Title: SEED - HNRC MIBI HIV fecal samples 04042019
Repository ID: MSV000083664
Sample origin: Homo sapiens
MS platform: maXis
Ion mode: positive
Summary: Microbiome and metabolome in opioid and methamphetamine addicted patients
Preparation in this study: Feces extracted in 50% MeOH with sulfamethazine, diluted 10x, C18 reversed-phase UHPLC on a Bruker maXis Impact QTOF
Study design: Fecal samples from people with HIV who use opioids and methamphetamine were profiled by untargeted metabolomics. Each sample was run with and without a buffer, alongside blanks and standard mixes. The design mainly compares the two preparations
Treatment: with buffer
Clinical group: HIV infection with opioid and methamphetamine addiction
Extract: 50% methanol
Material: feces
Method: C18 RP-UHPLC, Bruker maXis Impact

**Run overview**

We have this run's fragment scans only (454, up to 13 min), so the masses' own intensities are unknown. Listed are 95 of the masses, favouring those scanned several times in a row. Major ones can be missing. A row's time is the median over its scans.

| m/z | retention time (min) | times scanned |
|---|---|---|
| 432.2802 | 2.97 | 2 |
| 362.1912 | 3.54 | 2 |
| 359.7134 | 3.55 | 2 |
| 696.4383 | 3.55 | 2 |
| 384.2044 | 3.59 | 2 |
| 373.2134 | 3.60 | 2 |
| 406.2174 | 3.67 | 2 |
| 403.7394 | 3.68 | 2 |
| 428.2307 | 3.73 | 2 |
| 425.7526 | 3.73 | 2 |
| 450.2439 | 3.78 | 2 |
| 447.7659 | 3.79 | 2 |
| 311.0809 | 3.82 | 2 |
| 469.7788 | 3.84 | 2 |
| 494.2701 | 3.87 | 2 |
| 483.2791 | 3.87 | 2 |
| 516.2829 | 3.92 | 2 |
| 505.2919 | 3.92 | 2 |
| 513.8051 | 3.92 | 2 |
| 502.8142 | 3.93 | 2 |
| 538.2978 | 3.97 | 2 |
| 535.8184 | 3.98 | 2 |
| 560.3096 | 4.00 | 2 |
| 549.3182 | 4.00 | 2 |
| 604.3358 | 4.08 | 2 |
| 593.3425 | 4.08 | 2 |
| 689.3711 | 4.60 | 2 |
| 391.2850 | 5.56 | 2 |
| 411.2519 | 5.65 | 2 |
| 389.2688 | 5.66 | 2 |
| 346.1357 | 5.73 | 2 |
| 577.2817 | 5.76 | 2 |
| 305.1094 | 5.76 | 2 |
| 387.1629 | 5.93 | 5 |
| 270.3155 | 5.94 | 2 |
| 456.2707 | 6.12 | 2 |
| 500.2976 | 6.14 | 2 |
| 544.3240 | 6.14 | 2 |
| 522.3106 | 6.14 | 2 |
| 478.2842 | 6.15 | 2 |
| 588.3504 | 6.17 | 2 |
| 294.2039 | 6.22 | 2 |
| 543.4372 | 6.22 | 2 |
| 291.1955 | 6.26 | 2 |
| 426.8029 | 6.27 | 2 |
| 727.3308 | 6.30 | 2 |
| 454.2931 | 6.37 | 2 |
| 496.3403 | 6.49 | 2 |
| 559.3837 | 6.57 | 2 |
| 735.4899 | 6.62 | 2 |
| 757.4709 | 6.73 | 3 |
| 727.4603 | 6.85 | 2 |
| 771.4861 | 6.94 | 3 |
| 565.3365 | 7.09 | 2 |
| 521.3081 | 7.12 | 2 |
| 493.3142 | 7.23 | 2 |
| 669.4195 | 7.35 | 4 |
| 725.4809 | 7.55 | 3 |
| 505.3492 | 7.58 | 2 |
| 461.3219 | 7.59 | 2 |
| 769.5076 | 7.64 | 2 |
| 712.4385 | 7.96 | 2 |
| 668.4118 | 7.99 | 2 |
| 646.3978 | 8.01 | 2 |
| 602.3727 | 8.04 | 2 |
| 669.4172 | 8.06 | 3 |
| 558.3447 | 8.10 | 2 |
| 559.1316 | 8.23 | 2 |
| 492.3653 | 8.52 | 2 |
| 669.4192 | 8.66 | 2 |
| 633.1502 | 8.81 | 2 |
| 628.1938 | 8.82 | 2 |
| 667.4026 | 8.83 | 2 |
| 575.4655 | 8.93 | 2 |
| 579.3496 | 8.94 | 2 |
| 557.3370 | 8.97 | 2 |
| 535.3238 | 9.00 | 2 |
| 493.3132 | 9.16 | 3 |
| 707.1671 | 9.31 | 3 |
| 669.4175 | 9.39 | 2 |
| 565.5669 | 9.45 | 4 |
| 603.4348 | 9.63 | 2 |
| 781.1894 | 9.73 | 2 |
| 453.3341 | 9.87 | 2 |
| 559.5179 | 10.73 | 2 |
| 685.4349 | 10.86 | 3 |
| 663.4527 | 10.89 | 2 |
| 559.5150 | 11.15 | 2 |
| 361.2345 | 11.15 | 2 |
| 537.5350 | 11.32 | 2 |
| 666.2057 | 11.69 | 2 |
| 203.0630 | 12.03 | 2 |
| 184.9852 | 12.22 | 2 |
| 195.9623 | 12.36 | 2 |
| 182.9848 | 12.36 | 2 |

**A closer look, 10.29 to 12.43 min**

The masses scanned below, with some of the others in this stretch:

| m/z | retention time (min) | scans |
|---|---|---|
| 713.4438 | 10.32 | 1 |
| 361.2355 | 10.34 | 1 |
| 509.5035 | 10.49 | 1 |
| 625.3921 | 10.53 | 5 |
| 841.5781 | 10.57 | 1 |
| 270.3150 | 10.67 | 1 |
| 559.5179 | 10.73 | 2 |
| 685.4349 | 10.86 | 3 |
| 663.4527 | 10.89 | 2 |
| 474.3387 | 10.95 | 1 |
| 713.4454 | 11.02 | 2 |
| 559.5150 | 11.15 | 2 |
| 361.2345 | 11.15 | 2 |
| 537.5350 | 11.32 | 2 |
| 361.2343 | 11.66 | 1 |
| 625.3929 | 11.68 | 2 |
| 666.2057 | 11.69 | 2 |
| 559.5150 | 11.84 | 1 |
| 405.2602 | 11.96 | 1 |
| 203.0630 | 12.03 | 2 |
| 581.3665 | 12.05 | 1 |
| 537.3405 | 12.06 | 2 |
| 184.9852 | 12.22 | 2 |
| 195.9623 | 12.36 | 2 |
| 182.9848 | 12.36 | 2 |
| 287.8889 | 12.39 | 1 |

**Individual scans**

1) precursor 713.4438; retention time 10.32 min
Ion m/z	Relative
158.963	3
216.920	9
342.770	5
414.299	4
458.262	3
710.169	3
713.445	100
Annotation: Tentative composition C36H66NaO12+. Another ion of the same compound would help confirm this.

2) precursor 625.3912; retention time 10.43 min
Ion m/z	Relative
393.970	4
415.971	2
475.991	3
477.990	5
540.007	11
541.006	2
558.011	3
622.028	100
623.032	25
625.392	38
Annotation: Composition C32H58NaO10+; not identified further. Another ion of the same compound would help confirm this. Some main peaks are unassigned, so the spectrum may be mixed.

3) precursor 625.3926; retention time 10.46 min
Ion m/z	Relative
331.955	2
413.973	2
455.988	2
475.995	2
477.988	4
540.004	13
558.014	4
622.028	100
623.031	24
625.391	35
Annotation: Composition C32H58NaO10+; not identified further. Another ion of the same compound would help confirm this. Some main peaks are unassigned, so the spectrum may be mixed.

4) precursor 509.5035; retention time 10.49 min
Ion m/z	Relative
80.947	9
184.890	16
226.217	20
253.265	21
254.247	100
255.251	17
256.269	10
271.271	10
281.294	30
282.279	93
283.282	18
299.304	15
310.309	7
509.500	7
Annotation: [M+H]+ of C32H64N2O2; probably N-[2-(tetradecanoylamino)ethyl]hexadecanamide, CCCCCCCCCCCCCCCC(=O)NCCNC(=O)CCCCCCCCCCCCC or a near isomer. Estimated probability 0.72.
Assigned peaks: 509.500 C32H65N2O2+ precursor; 310.309 C20H40NO+ (C12H25NO lost); 299.304 C18H39N2O+; 282.279 C18H36NO+; 281.294 C18H37N2+; 271.271 C16H35N2O+; 254.247 C16H32NO+; 226.217 C14H28NO+

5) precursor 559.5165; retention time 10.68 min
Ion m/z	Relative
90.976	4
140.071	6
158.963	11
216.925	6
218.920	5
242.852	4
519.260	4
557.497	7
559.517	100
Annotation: Reads as inorganic or metal-containing ion. A better scan would help confirm this. Estimated probability 0.77.

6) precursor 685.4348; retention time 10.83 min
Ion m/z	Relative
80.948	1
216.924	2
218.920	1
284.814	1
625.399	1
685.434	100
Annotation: Composition C42H63NaO4P+; not identified further. Another ion of the same compound would help confirm this.

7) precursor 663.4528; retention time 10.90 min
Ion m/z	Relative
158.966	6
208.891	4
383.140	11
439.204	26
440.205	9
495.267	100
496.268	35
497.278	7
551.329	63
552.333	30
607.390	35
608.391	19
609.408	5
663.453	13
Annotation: [M+H]+ of Tris(2,4-di-tert-butylphenyl)phosphate (C42H63O4P); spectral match. CC(C)(C)c1ccc(OP(=O)(Oc2ccc(C(C)(C)C)cc2C(C)(C)C)Oc2ccc(C(C)(C)C)cc2C(C)(C)C)c(C(C)(C)C)c1.
Assigned peaks: 663.453 C42H64O4P+ precursor; 607.390 C38H56O4P+ (C4H8 lost); 551.329 C34H48O4P+ (C8H16 lost); 497.278 C30H42O4P+ (C12H22 lost); 495.267 C30H40O4P+ (C12H24 lost); 439.204 C26H32O4P+; 383.140 C22H24O4P+

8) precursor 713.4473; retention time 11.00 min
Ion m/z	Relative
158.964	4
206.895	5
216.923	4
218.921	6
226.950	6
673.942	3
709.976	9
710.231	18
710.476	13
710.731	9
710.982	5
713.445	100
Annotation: Tentative composition C37H62N4NaO8+. A better scan would help confirm this.

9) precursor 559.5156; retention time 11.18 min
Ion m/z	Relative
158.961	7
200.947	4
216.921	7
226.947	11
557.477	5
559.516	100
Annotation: Reads as inorganic or metal-containing ion. A better scan would help confirm this. Estimated probability 0.77.

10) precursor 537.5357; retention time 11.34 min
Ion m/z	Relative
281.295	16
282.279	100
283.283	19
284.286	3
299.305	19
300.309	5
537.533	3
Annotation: Tentatively N-[2-(hexadecanoylamino)ethyl]hexadecanamide, CCCCCCCCCCCCCCCC(=O)NCCNC(=O)CCCCCCCCCCCCCCC or a related isomer (C34H68N2O2, [M+H]+). Estimated probability 0.68.
Assigned peaks: 537.533 C34H69N2O2+ precursor; 299.305 C18H39N2O+; 282.279 C18H36NO+; 281.295 C18H37N2+

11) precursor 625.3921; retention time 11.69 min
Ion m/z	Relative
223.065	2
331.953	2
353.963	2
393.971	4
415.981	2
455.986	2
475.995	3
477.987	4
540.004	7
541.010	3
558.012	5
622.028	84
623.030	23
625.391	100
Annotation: Composition C32H58NaO10+; not identified further. Another ion of the same compound would help confirm this. Some main peaks are unassigned, so the spectrum may be mixed.

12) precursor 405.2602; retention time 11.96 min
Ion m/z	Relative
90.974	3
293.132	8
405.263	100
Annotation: Tentative composition C22H38NaO5+. A better scan would help confirm this. Estimated probability 0.72.
Structure candidates for C22H38O5 [M+Na]+, most likely first: 0.20 15(R)-15-methyl Prostaglandin F2-alpha methyl ester, CCCCCC(C)(O)C=CC1C(O)CC(O)C1CC=CCCCC(=O)OC; 0.80 not listed
Assigned peaks: 405.263 C22H38NaO5+ precursor; 293.132 C14H22NaO5+ (C8H16 lost)

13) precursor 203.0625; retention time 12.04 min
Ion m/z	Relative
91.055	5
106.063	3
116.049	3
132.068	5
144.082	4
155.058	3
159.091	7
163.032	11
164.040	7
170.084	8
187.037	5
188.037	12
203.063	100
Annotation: C11H11N2S+; most likely C11H10N2S as [M+H]+. No structure assigned. Estimated probability 0.78.
Structure candidates, most likely first: 0.27 1,6-dimethyl-[1,3]thiazolo[3,2-a]benzimidazole, Cc1ccc2c(c1)nc1scc(C)n12 as [M+H]+; 0.15 1,4-dimethyl-[1,3]thiazolo[3,2-a]benzimidazol-4-ium, Cc1csc2n1c1ccccc1[n+]2C as [M]+; 0.10 Cc1ccc2nc3scc(C)n3c2c1 as [M+H]+ (in silico); 0.48 not listed
Assigned peaks: 203.063 C11H11N2S+ precursor; 163.032 C8H7N2S+ (C3H4 lost); 159.091 C10H11N2+ (CS lost); 116.049 C8H6N+ (C3H5NS lost); 91.055 C7H7+ (C4H4N2S lost)

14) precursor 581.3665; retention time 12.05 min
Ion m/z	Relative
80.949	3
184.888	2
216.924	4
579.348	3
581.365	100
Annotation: Composition C30H54NaO9+; not identified further. Another ion of the same compound would help confirm this.

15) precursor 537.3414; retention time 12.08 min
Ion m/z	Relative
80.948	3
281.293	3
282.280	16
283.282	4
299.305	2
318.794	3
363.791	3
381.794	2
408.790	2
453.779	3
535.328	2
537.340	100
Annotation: Tentative composition C30H49O8+. A better scan would help confirm this.

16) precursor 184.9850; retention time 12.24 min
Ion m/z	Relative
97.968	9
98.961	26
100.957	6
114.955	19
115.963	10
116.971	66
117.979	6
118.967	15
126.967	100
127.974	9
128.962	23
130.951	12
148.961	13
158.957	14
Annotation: Reads as inorganic or metal-containing ion. Estimated probability 0.80.

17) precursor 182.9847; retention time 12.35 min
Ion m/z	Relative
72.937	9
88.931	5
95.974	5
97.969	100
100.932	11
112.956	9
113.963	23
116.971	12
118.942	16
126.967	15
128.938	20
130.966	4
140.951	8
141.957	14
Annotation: Reads as inorganic or metal-containing ion. Estimated probability 0.80.

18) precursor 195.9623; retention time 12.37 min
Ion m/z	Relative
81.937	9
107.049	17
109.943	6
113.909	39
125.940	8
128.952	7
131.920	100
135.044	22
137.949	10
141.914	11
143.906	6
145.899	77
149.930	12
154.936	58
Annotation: Reads as inorganic or metal-containing ion. Estimated probability 0.80.

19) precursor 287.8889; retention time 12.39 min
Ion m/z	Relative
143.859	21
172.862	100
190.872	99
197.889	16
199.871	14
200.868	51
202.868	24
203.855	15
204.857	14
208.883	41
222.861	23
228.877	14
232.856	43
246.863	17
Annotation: Reads as inorganic or metal-containing ion. Estimated probability 0.80.

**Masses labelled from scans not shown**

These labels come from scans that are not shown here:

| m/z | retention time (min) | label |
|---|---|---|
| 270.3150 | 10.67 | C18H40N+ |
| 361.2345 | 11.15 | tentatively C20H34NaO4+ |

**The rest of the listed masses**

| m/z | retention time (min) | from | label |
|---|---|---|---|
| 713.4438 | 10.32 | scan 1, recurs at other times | tentatively C36H66NaO12+ (perhaps background, or a peak's tail) |
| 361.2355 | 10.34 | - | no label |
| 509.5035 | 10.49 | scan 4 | likely N-[2-(tetradecanoylamino)ethyl]hexadecanamide or an isomer, C32H64N2O2 [M+H]+, usually a lab contaminant |
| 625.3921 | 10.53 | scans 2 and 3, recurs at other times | probably C32H58NaO10+ (the spectrum may be mixed) (perhaps background, or a peak's tail) |
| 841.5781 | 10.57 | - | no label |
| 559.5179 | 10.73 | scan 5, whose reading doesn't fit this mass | no label |
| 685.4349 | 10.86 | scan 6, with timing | probably [M+Na]+ of the molecule that gives 663.4527 (putatively Tris(2,4-di-tert-butylphenyl)phosphate), usually a lab contaminant |
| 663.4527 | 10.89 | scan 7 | putatively Tris(2,4-di-tert-butylphenyl)phosphate, C42H63O4P [M+H]+, usually a lab contaminant |
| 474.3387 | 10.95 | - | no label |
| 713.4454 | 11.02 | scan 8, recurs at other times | tentatively C37H62N4NaO8+ (perhaps background, or a peak's tail) |
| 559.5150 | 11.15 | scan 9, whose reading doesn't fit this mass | no label |
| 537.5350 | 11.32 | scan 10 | tentatively N-[2-(hexadecanoylamino)ethyl]hexadecanamide or an isomer, C34H68N2O2 [M+H]+, usually a lab contaminant |
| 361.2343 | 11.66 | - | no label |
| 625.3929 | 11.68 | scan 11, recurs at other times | probably C32H58NaO10+ (the spectrum may be mixed) (perhaps background, or a peak's tail) |
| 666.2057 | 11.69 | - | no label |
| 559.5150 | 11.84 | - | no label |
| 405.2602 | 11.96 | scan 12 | tentatively C22H38NaO5+ |
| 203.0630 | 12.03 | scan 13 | probably C11H10N2S [M+H]+ |
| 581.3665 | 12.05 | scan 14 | probably C30H54NaO9+ |
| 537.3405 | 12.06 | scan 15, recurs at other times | tentatively C30H49O8+ (perhaps background, or a peak's tail) |
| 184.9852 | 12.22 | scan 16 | probably an inorganic or metal-containing ion |
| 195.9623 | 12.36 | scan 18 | probably an inorganic or metal-containing ion |
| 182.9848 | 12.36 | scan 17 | probably an inorganic or metal-containing ion |
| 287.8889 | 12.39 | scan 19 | probably an inorganic or metal-containing ion |

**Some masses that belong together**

- At 10.89 min, 2 masses probably come from one molecule, putatively Tris(2,4-di-tert-butylphenyl)phosphate (C42H63O4P), usually a lab contaminant: 663.4527 [M+H]+ and 685.4349 [M+Na]+.